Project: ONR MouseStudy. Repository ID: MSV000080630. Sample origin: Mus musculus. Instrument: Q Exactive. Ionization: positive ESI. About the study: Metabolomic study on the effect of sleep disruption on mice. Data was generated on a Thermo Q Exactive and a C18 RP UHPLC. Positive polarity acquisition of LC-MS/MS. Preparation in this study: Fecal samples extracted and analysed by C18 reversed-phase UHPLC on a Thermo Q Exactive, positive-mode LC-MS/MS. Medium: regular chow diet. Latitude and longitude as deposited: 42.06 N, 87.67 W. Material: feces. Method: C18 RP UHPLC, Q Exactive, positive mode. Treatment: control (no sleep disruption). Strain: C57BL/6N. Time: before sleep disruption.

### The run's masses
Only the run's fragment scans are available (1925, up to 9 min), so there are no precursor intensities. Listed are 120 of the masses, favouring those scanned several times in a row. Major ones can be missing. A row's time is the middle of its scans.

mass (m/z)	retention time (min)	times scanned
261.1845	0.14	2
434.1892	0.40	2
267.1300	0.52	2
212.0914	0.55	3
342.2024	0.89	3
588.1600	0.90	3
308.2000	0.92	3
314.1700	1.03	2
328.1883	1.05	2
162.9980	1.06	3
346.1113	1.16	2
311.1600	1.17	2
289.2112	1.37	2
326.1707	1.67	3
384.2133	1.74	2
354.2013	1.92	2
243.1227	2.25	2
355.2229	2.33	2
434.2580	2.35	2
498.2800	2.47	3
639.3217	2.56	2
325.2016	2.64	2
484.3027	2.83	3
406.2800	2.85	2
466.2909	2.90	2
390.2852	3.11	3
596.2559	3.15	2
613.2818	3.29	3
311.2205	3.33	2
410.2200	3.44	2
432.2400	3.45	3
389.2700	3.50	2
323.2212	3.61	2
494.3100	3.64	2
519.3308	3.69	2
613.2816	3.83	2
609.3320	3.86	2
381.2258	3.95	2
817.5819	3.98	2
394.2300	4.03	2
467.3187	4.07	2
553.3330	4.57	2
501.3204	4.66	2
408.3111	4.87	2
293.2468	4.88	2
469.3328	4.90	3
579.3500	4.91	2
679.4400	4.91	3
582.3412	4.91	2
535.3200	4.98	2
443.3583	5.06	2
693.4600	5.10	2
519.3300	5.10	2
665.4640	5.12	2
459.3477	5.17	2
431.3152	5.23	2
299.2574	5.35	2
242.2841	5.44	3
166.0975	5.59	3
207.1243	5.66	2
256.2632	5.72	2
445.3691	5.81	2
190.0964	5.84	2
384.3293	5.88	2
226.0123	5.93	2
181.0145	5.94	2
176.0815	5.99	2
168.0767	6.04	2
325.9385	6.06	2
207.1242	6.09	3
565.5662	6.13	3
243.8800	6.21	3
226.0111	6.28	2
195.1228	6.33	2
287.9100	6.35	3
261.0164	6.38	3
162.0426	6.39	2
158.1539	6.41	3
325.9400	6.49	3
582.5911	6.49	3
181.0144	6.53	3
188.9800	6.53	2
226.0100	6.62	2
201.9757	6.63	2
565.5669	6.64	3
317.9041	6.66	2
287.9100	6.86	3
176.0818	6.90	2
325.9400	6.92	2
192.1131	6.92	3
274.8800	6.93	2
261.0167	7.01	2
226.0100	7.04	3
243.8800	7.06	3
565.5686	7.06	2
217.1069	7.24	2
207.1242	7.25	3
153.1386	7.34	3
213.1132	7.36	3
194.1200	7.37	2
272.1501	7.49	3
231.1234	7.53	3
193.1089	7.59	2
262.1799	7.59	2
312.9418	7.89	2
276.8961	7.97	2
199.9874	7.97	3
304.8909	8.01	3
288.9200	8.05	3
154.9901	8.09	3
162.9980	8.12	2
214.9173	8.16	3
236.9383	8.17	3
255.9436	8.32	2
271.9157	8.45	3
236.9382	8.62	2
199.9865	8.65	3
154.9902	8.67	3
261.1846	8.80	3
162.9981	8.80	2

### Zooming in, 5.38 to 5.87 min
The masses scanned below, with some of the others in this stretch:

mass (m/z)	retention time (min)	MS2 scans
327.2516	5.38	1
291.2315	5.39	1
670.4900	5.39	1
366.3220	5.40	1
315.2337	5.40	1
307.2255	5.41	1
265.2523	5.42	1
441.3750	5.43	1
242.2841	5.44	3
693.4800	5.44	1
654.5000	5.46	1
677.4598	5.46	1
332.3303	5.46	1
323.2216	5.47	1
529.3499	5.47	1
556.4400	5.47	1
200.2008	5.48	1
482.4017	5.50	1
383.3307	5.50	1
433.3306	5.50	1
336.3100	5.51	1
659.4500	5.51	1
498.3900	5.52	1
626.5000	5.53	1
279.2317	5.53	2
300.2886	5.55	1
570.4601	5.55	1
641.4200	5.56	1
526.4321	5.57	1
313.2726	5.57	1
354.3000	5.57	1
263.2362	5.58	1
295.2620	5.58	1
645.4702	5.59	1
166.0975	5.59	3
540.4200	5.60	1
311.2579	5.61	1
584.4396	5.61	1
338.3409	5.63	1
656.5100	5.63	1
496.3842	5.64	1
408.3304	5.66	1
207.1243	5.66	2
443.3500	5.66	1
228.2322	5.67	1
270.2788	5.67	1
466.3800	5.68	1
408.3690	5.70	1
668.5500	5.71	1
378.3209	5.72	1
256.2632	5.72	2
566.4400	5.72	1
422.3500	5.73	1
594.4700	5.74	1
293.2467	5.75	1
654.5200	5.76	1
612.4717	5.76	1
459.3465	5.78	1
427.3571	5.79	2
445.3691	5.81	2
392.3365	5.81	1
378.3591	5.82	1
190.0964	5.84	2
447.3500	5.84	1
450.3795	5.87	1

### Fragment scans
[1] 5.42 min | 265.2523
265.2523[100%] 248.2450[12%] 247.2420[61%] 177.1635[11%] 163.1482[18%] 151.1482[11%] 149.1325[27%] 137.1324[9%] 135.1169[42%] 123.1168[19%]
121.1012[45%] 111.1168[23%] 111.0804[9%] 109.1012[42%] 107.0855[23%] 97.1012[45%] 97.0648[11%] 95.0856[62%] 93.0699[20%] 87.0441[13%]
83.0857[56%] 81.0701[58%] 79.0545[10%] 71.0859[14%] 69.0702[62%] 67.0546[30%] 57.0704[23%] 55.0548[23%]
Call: Composition C18H33O+; not identified further.
Peak assignments:
265.2523 = C18H33O+ (precursor)
247.2420 = C18H31+
177.1635 = C13H21+
163.1482 = C12H19+
151.1482 = C11H19+
149.1325 = C11H17+
137.1324 = C10H17+
135.1169 = C10H15+
123.1168 = C9H15+
111.1168 = C8H15+
111.0804 = C7H11O+
109.1012 = C8H13+
107.0855 = C8H11+
97.1012 = C7H13+
97.0648 = C6H9O+
95.0856 = C7H11+
93.0699 = C7H9+
83.0857 = C6H11+
81.0701 = C6H9+
79.0545 = C6H7+
71.0859 = C5H11+
69.0702 = C5H9+
67.0546 = C5H7+
57.0704 = C4H9+
55.0548 = C4H7+

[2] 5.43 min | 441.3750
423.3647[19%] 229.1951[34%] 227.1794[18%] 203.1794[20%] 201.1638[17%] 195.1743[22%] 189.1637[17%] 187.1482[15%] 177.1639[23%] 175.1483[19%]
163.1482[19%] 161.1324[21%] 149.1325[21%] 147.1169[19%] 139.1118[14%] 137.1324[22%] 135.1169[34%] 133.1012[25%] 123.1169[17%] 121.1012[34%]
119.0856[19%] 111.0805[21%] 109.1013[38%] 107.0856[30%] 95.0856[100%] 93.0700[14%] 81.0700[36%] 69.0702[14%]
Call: Composition C30H49O2+; not identified further.
Peak assignments:
423.3647 = C30H47O+
229.1951 = C17H25+
227.1794 = C17H23+
203.1794 = C15H23+
201.1638 = C15H21+
195.1743 = C13H23O+
189.1637 = C14H21+
187.1482 = C14H19+
177.1639 = C13H21+
175.1483 = C13H19+
163.1482 = C12H19+
161.1324 = C12H17+
149.1325 = C11H17+
147.1169 = C11H15+
139.1118 = C9H15O+
137.1324 = C10H17+
135.1169 = C10H15+
123.1169 = C9H15+
119.0856 = C9H11+
111.0805 = C7H11O+
109.1013 = C8H13+
107.0856 = C8H11+
95.0856 = C7H11+
93.0700 = C7H9+
81.0700 = C6H9+
69.0702 = C5H9+

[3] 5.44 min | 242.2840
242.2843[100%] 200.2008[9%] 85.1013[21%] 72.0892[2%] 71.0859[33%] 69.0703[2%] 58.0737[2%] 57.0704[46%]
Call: Composition C16H36N+; not identified further. Class: Organonitrogen compounds.
Peak assignments:
242.2843 = C16H36N+ (precursor)
85.1013 = C6H13+
71.0859 = C5H11+
69.0703 = C5H9+
57.0704 = C4H9+

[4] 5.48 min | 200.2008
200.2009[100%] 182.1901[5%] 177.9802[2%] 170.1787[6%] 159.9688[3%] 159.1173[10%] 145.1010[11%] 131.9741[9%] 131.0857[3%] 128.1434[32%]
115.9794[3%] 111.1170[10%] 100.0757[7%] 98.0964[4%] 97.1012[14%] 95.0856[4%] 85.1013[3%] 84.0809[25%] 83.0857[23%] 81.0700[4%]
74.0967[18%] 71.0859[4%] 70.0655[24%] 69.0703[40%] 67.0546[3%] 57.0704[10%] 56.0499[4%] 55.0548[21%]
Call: Composition C12H26NO+; not identified further.
Peak assignments:
200.2009 = C12H26NO+ (precursor)
182.1901 = C12H24N+
128.1434 = C8H18N+
111.1170 = C8H15+
100.0757 = C5H10NO+
98.0964 = C6H12N+
97.1012 = C7H13+
95.0856 = C7H11+
85.1013 = C6H13+
84.0809 = C5H10N+
83.0857 = C6H11+
81.0700 = C6H9+
74.0967 = C4H12N+
71.0859 = C5H11+
70.0655 = C4H8N+
69.0703 = C5H9+
67.0546 = C5H7+
57.0704 = C4H9+
56.0499 = C3H6N+
55.0548 = C4H7+

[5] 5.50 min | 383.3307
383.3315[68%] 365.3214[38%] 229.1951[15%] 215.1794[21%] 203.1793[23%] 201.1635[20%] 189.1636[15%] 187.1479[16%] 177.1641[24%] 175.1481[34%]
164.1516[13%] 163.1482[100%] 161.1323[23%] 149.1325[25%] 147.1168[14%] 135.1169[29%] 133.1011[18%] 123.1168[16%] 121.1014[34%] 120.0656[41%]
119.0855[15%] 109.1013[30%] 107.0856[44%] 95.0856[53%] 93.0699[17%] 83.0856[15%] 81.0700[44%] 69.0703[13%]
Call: Composition C27H43O+; not identified further. Class: Steroids and steroid derivatives.
Peak assignments:
383.3315 = C27H43O+ (precursor)
365.3214 = C27H41+
229.1951 = C17H25+
215.1794 = C16H23+
203.1793 = C15H23+
201.1635 = C15H21+
189.1636 = C14H21+
187.1479 = C14H19+
177.1641 = C13H21+
175.1481 = C13H19+
163.1482 = C12H19+
161.1323 = C12H17+
149.1325 = C11H17+
147.1168 = C11H15+
135.1169 = C10H15+
123.1168 = C9H15+
119.0855 = C9H11+
109.1013 = C8H13+
107.0856 = C8H11+
95.0856 = C7H11+
93.0699 = C7H9+
83.0856 = C6H11+
81.0700 = C6H9+
69.0703 = C5H9+

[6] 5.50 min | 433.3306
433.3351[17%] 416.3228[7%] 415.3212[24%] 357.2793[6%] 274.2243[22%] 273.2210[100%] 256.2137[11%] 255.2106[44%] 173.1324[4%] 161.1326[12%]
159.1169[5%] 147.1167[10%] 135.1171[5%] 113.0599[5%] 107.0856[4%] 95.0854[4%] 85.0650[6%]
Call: Composition C27H45O4+; not identified further.
Peak assignments:
433.3351 = C27H45O4+ (precursor)
415.3212 = C27H43O3+
357.2793 = C24H37O2+
273.2210 = C19H29O+
255.2106 = C19H27+
173.1324 = C13H17+
161.1326 = C12H17+
159.1169 = C12H15+
147.1167 = C11H15+
135.1171 = C10H15+
113.0599 = C6H9O2+
107.0856 = C8H11+
95.0854 = C7H11+
85.0650 = C5H9O+

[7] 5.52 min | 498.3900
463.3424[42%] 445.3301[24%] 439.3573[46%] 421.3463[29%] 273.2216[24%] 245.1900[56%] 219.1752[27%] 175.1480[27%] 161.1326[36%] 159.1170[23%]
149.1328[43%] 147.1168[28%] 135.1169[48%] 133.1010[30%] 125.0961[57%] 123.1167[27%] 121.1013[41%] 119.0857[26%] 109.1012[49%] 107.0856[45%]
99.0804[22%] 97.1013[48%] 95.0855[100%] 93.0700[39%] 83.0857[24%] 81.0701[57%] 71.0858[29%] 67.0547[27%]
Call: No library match. Candidate ion formulas, none certain: C32H52NO3+ 0.25. Fragments with one fitting formula: 161.1326 C12H17+, 159.1170 C12H15+, 149.1328 C11H17+, 147.1168 C11H15+, 135.1169 C10H15+, 123.1167 C9H15+, 119.0857 C9H11+, 109.1012 C8H13+, 107.0856 C8H11+, 97.1013 C7H13+, 95.0855 C7H11+, 93.0700 C7H9+, 83.0857 C6H11+, 81.0701 C6H9+, 71.0858 C5H11+, 67.0547 C5H7+.

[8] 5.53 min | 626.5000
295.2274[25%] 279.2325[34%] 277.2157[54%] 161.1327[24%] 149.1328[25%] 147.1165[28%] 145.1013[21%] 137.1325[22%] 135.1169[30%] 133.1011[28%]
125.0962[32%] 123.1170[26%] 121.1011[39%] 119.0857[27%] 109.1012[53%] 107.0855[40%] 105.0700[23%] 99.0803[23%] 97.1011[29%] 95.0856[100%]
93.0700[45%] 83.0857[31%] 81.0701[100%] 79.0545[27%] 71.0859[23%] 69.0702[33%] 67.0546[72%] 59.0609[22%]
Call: Likely formula C36H64O7 ([M+NH4]+, ion C36H68NO7+). Class: Fatty Acyls.
Peak assignments:
295.2274 = C18H31O3+
279.2325 = C18H31O2+
277.2157 = C18H29O2+
161.1327 = C12H17+
149.1328 = C11H17+
147.1165 = C11H15+
145.1013 = C11H13+
137.1325 = C10H17+
135.1169 = C10H15+
125.0962 = C8H13O+
123.1170 = C9H15+
119.0857 = C9H11+
109.1012 = C8H13+
107.0855 = C8H11+
105.0700 = C8H9+
99.0803 = C6H11O+
97.1011 = C7H13+
95.0856 = C7H11+
93.0700 = C7H9+
83.0857 = C6H11+
81.0701 = C6H9+
79.0545 = C6H7+
71.0859 = C5H11+
69.0702 = C5H9+
67.0546 = C5H7+

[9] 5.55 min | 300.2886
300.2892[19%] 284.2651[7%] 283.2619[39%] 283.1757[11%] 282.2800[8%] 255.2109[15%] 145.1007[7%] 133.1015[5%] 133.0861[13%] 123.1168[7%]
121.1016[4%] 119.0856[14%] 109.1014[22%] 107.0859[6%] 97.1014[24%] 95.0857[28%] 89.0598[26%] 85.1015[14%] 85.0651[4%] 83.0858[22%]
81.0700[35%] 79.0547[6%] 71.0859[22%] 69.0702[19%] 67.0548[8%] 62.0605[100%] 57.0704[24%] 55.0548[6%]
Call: Level 3: NAE 16:0 | C18H37NO2 | [M+H]+.
Peak assignments:
300.2892 = C18H38NO2+ (precursor)
283.2619 = C18H35O2+
282.2800 = C18H36NO+
123.1168 = C9H15+
119.0856 = C9H11+
109.1014 = C8H13+
107.0859 = C8H11+
97.1014 = C7H13+
95.0857 = C7H11+
85.1015 = C6H13+
85.0651 = C5H9O+
83.0858 = C6H11+
81.0700 = C6H9+
79.0547 = C6H7+
71.0859 = C5H11+
69.0702 = C5H9+
67.0548 = C5H7+
62.0605 = C2H8NO+
57.0704 = C4H9+
55.0548 = C4H7+

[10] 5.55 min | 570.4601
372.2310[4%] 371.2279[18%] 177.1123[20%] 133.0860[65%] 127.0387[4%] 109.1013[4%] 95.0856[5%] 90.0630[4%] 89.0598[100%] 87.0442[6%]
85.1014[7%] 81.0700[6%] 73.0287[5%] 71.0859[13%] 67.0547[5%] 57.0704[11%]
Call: Likely formula C29H60O9 ([M+NH4]+, ion C29H64NO9+). Class: Organooxygen compounds.
Structure candidates for C29H60O9 [M+NH4]+, most likely first:
0.26 CCCCCCCCCCCC(C)OCCOCCOCCOCCOCCOCCOCCOCCO
0.14 CCCCCCCCCCCCCOCCOCCOCCOCCOCCOCCOCCOCCO
0.04 CCCCCCCCCCC(CC)OCCOCCOCCOCCOCCOCCOCCOCCO (in silico)
0.03 CCCCCCC(CCCCCC)OCCOCCOCCOCCOCCOCCOCCOCCO (in silico)
0.53 not listed
Peak assignments:
371.2279 = C16H35O9+
177.1123 = C8H17O4+
127.0387 = C6H7O3+
109.1013 = C8H13+
95.0856 = C7H11+
89.0598 = C4H9O2+
87.0442 = C4H7O2+
85.1014 = C6H13+
81.0700 = C6H9+
73.0287 = C3H5O2+
71.0859 = C5H11+
67.0547 = C5H7+
57.0704 = C4H9+

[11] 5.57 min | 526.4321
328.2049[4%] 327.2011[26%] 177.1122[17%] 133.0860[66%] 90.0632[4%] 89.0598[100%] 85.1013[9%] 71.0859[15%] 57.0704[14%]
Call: Likely formula C27H56O8 ([M+NH4]+, ion C27H60NO8+). Class: Organooxygen compounds.
Structure candidates for C27H56O8 [M+NH4]+, most likely first:
0.19 CCCCCCCCCCCCCOCCOCCOCCOCCOCCOCCOCCO
0.10 CCCCCCCCCCCC(C)OCCOCCOCCOCCOCCOCCOCCO (in silico)
0.71 not listed
Peak assignments:
327.2011 = C14H31O8+
85.1013 = C6H13+
71.0859 = C5H11+
57.0704 = C4H9+

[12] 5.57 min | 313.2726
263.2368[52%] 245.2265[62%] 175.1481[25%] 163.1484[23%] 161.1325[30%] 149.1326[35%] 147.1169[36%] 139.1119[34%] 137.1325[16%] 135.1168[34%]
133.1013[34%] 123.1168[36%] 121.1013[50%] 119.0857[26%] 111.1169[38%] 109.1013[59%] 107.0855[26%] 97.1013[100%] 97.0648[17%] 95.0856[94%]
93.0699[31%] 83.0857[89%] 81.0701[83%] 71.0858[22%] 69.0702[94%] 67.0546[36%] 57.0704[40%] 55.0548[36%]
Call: Composition C19H37O3+; not identified further.
Structure candidates for C19H36O3 [M+H]+, most likely first:
0.11 CCCCCCCCC1OC1CCCCCCCC(=O)OC
0.89 not listed
Peak assignments:
263.2368 = C18H31O+
245.2265 = C18H29+
163.1484 = C12H19+
161.1325 = C12H17+
149.1326 = C11H17+
147.1169 = C11H15+
139.1119 = C9H15O+
137.1325 = C10H17+
135.1168 = C10H15+
123.1168 = C9H15+
119.0857 = C9H11+
111.1169 = C8H15+
109.1013 = C8H13+
107.0855 = C8H11+
97.1013 = C7H13+
97.0648 = C6H9O+
95.0856 = C7H11+
93.0699 = C7H9+
83.0857 = C6H11+
81.0701 = C6H9+
71.0858 = C5H11+
69.0702 = C5H9+
67.0546 = C5H7+
57.0704 = C4H9+
55.0548 = C4H7+

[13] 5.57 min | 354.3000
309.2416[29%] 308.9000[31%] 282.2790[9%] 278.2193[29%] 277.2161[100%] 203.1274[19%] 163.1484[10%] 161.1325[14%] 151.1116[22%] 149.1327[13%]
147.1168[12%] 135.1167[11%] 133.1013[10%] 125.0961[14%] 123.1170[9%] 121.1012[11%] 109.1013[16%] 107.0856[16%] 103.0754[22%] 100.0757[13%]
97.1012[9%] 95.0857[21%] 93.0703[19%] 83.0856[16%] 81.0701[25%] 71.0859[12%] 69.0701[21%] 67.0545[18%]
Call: Composition C21H40NO3+; not identified further.
Peak assignments:
309.2416 = C19H33O3+
282.2790 = C18H36NO+
277.2161 = C18H29O2+
163.1484 = C12H19+
161.1325 = C12H17+
151.1116 = C10H15O+
149.1327 = C11H17+
147.1168 = C11H15+
135.1167 = C10H15+
125.0961 = C8H13O+
123.1170 = C9H15+
109.1013 = C8H13+
107.0856 = C8H11+
103.0754 = C5H11O2+
100.0757 = C5H10NO+
97.1012 = C7H13+
95.0857 = C7H11+
93.0703 = C7H9+
83.0856 = C6H11+
81.0701 = C6H9+
71.0859 = C5H11+
69.0701 = C5H9+
67.0545 = C5H7+

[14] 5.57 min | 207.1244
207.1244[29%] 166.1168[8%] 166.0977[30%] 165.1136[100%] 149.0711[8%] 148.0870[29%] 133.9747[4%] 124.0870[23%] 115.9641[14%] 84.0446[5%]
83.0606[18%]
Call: Composition C10H15N4O+; not identified further.
Peak assignments:
207.1244 = C10H15N4O+ (precursor)
166.0977 = C8H12N3O+
165.1136 = C8H13N4+
149.0711 = C8H9N2O+
148.0870 = C8H10N3+
124.0870 = C6H10N3+
84.0446 = C4H6NO+
83.0606 = C4H7N2+

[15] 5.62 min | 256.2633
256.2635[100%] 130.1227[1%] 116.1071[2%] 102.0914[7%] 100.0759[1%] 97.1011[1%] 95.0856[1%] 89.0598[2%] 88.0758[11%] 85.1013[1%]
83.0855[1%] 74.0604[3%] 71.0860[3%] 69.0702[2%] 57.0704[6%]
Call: Putatively Palmitamide (C16H33NO, [M+H]+): CCCCCCCCCCCCCCCC(N)=O Chain isomers are possible. Belongs to Lipids and lipid-like molecules / Fatty Acyls.
Peak assignments:
256.2635 = C16H34NO+ (precursor)
130.1227 = C7H16NO+
116.1071 = C6H14NO+
102.0914 = C5H12NO+
100.0759 = C5H10NO+
97.1011 = C7H13+
95.0856 = C7H11+
88.0758 = C4H10NO+
85.1013 = C6H13+
83.0855 = C6H11+
74.0604 = C3H8NO+
71.0860 = C5H11+
69.0702 = C5H9+
57.0704 = C4H9+

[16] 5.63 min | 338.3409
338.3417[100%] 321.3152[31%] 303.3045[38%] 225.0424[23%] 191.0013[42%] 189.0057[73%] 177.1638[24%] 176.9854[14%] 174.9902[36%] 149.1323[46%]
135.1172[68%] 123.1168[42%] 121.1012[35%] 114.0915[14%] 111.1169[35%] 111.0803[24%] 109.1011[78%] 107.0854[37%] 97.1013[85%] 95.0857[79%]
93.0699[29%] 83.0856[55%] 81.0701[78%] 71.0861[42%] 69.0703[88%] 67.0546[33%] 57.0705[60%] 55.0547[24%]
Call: Level 3: C22H43NO | [M+H]+ | FA 22:1 amide or isomer.
Peak assignments:
338.3417 = C22H44NO+ (precursor)
321.3152 = C22H41O+
303.3045 = C22H39+
177.1638 = C13H21+
149.1323 = C11H17+
135.1172 = C10H15+
123.1168 = C9H15+
114.0915 = C6H12NO+
111.1169 = C8H15+
111.0803 = C7H11O+
109.1011 = C8H13+
107.0854 = C8H11+
97.1013 = C7H13+
95.0857 = C7H11+
93.0699 = C7H9+
83.0856 = C6H11+
81.0701 = C6H9+
71.0861 = C5H11+
69.0703 = C5H9+
67.0546 = C5H7+
57.0705 = C4H9+
55.0547 = C4H7+

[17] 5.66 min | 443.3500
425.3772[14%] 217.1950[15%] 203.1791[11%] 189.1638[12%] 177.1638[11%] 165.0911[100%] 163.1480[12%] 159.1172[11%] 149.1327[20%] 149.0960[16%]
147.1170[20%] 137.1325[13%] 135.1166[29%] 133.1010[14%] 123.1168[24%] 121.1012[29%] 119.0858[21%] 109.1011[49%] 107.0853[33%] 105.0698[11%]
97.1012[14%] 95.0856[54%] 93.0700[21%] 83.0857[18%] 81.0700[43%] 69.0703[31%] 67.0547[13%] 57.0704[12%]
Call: Composition C29H47O3+; not identified further. Class: Prenol lipids.
Peak assignments:
217.1950 = C16H25+
203.1791 = C15H23+
189.1638 = C14H21+
177.1638 = C13H21+
165.0911 = C10H13O2+
163.1480 = C12H19+
159.1172 = C12H15+
149.1327 = C11H17+
149.0960 = C10H13O+
147.1170 = C11H15+
137.1325 = C10H17+
135.1166 = C10H15+
123.1168 = C9H15+
119.0858 = C9H11+
109.1011 = C8H13+
107.0853 = C8H11+
105.0698 = C8H9+
97.1012 = C7H13+
95.0856 = C7H11+
93.0700 = C7H9+
83.0857 = C6H11+
81.0700 = C6H9+
69.0703 = C5H9+
67.0547 = C5H7+
57.0704 = C4H9+

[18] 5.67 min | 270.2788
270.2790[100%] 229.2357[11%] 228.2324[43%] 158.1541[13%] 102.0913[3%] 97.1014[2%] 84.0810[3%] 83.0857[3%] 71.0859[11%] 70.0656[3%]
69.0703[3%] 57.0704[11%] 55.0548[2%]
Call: Likely formula C17H35NO ([M+H]+, ion C17H36NO+).
Peak assignments:
270.2790 = C17H36NO+ (precursor)
228.2324 = C14H30NO+
158.1541 = C9H20NO+
102.0913 = C5H12NO+
97.1014 = C7H13+
84.0810 = C5H10N+
83.0857 = C6H11+
71.0859 = C5H11+
70.0656 = C4H8N+
69.0703 = C5H9+
57.0704 = C4H9+
55.0548 = C4H7+

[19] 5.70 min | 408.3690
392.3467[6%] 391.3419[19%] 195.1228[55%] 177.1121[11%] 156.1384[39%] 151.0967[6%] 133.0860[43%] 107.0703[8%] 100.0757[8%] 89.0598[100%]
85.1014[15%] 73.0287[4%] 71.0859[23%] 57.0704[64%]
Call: Composition C22H50NO5+; not identified further. Class: Organooxygen compounds.
Peak assignments:
391.3419 = C22H47O5+
195.1228 = C8H19O5+
156.1384 = C9H18NO+
151.0967 = C6H15O4+
107.0703 = C4H11O3+
85.1014 = C6H13+
73.0287 = C3H5O2+
71.0859 = C5H11+
57.0704 = C4H9+

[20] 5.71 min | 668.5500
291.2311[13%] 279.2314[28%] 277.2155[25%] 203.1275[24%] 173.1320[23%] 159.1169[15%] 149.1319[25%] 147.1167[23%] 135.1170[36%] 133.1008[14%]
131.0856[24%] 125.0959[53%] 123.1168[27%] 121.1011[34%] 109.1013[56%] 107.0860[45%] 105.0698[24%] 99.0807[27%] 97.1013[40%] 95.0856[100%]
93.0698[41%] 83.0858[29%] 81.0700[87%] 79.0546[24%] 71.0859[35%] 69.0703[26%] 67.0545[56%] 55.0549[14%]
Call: Likely formula C39H70O7 ([M+NH4]+, ion C39H74NO7+).
Peak assignments:
291.2311 = C19H31O2+
279.2314 = C18H31O2+
277.2155 = C18H29O2+
203.1275 = C10H19O4+
173.1320 = C13H17+
159.1169 = C12H15+
149.1319 = C11H17+
147.1167 = C11H15+
135.1170 = C10H15+
131.0856 = C10H11+
125.0959 = C8H13O+
123.1168 = C9H15+
109.1013 = C8H13+
107.0860 = C8H11+
105.0698 = C8H9+
99.0807 = C6H11O+
97.1013 = C7H13+
95.0856 = C7H11+
93.0698 = C7H9+
83.0858 = C6H11+
81.0700 = C6H9+
79.0546 = C6H7+
71.0859 = C5H11+
69.0703 = C5H9+
67.0545 = C5H7+
55.0549 = C4H7+

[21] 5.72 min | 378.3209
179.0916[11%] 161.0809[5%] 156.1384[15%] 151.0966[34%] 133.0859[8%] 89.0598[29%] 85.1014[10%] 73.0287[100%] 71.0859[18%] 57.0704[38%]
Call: Likely formula C20H40O5 ([M+NH4]+, ion C20H44NO5+).
Structure candidates for C20H40O5 [M+NH4]+, most likely first:
0.17 CCCCCCCCCCCCCOCCOCCOCCOC=O (in silico)
0.83 not listed
Peak assignments:
179.0916 = C7H15O5+
161.0809 = C7H13O4+
156.1384 = C9H18NO+
151.0966 = C6H15O4+
85.1014 = C6H13+
73.0287 = C3H5O2+
71.0859 = C5H11+
57.0704 = C4H9+

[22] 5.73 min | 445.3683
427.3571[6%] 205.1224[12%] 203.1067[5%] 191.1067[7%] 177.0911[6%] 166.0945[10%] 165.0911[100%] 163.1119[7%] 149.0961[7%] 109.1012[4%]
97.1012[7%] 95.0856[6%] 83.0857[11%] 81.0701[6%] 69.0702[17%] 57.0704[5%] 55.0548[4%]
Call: Composition C29H49O3+; not identified further. Class: Prenol lipids.
Peak assignments:
427.3571 = C29H47O2+
205.1224 = C13H17O2+
203.1067 = C13H15O2+
191.1067 = C12H15O2+
177.0911 = C11H13O2+
165.0911 = C10H13O2+
163.1119 = C11H15O+
149.0961 = C10H13O+
109.1012 = C8H13+
97.1012 = C7H13+
95.0856 = C7H11+
83.0857 = C6H11+
81.0701 = C6H9+
69.0702 = C5H9+
57.0704 = C4H9+
55.0548 = C4H7+

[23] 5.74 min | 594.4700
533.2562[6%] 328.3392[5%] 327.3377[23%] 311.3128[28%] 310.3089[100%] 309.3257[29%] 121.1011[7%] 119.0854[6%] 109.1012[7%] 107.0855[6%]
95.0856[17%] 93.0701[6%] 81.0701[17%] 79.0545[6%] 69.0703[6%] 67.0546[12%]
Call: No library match. No formula scored well. Fragments with one fitting formula: 119.0854 C9H11+, 109.1012 C8H13+, 107.0855 C8H11+, 95.0856 C7H11+, 93.0701 C7H9+, 81.0701 C6H9+, 79.0545 C6H7+, 69.0703 C5H9+, 67.0546 C5H7+.

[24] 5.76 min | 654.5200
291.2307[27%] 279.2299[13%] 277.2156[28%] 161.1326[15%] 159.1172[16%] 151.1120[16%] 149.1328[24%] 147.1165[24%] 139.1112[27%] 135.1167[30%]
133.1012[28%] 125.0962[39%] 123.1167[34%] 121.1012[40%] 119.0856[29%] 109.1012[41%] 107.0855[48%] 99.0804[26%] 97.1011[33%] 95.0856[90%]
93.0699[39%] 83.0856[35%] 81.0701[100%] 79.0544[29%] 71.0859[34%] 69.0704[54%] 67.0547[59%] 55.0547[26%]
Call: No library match. Candidate ion formulas, none certain: C38H73NO5P+ 0.13. Fragments with one fitting formula: 161.1326 C12H17+, 159.1172 C12H15+, 149.1328 C11H17+, 147.1165 C11H15+, 135.1167 C10H15+, 123.1167 C9H15+, 119.0856 C9H11+, 109.1012 C8H13+, 107.0855 C8H11+, 97.1011 C7H13+, 95.0856 C7H11+, 93.0699 C7H9+, 83.0856 C6H11+, 81.0701 C6H9+, 79.0544 C6H7+, 71.0859 C5H11+, 69.0704 C5H9+, 67.0547 C5H7+, 55.0547 C4H7+.

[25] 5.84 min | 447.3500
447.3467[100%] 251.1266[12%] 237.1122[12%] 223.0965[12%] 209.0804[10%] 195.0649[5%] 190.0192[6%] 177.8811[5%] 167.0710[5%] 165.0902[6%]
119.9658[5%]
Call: Composition C28H47O4+; not identified further.
Peak assignments:
447.3467 = C28H47O4+ (precursor)
251.1266 = C14H19O4+
237.1122 = C13H17O4+
223.0965 = C12H15O4+
209.0804 = C11H13O4+
195.0649 = C10H11O4+
167.0710 = C9H11O3+
165.0902 = C10H13O2+

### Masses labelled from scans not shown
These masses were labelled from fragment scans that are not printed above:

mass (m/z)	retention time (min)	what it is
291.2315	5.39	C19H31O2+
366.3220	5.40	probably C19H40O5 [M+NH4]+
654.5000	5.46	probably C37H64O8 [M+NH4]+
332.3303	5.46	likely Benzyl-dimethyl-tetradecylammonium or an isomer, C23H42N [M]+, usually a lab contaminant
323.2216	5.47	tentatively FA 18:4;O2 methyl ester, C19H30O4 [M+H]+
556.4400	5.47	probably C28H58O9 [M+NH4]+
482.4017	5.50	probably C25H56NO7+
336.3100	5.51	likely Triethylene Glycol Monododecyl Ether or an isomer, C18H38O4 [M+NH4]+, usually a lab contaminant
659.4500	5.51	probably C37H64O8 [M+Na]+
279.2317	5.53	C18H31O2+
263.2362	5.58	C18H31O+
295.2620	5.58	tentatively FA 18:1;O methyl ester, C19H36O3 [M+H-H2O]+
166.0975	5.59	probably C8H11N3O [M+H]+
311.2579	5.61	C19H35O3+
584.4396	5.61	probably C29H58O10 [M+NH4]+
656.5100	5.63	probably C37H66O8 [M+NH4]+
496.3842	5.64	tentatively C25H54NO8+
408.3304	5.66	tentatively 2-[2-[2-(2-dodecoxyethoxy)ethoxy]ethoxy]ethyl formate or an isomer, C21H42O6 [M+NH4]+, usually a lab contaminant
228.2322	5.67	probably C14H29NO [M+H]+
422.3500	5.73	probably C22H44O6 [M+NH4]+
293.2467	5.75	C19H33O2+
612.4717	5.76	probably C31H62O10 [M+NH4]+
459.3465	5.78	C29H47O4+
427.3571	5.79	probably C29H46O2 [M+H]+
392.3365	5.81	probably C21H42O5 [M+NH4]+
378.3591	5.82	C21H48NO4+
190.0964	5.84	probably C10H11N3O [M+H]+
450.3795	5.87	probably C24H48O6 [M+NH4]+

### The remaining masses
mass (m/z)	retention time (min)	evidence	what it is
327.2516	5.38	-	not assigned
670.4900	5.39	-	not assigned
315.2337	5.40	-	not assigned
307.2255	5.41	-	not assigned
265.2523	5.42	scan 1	C18H33O+
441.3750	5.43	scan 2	C30H49O2+
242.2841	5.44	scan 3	C16H36N+
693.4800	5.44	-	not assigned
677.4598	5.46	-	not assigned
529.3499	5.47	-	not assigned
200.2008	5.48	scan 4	C12H26NO+
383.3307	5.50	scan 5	C27H43O+
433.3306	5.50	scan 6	C27H45O4+
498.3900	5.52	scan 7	not assigned
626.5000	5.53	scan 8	probably C36H64O7 [M+NH4]+
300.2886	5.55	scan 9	NAE 16:0, C18H37NO2 [M+H]+
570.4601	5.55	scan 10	probably C29H60O9 [M+NH4]+
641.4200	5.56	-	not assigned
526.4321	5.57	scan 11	probably C27H56O8 [M+NH4]+
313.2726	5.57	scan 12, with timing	probably [M+H]+ of the molecule that gives 295.2620 (tentatively FA 18:1;O methyl ester)
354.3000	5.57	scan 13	C21H40NO3+
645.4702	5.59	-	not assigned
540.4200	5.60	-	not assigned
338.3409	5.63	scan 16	tentatively FA 22:1 amide or an isomer, C22H43NO [M+H]+, usually a lab contaminant
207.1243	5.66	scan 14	C10H15N4O+
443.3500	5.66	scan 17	C29H47O3+
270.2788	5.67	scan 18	probably C17H35NO [M+H]+
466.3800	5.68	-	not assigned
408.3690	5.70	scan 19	C22H50NO5+, in a PEG-type series, so probably a contaminant
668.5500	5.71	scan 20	probably C39H70O7 [M+NH4]+
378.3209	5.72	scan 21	probably C20H40O5 [M+NH4]+
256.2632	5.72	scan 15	putatively Palmitamide or an isomer, C16H33NO [M+H]+, usually a lab contaminant
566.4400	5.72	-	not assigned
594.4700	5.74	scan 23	not assigned
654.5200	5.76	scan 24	not assigned
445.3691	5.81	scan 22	C29H49O3+
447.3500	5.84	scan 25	C28H47O4+

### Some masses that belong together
- At 5.58 min, 2 masses probably come from one molecule, tentatively FA 18:1;O methyl ester (C19H36O3): 295.2620 [M+H-H2O]+ and 313.2726 [M+H]+.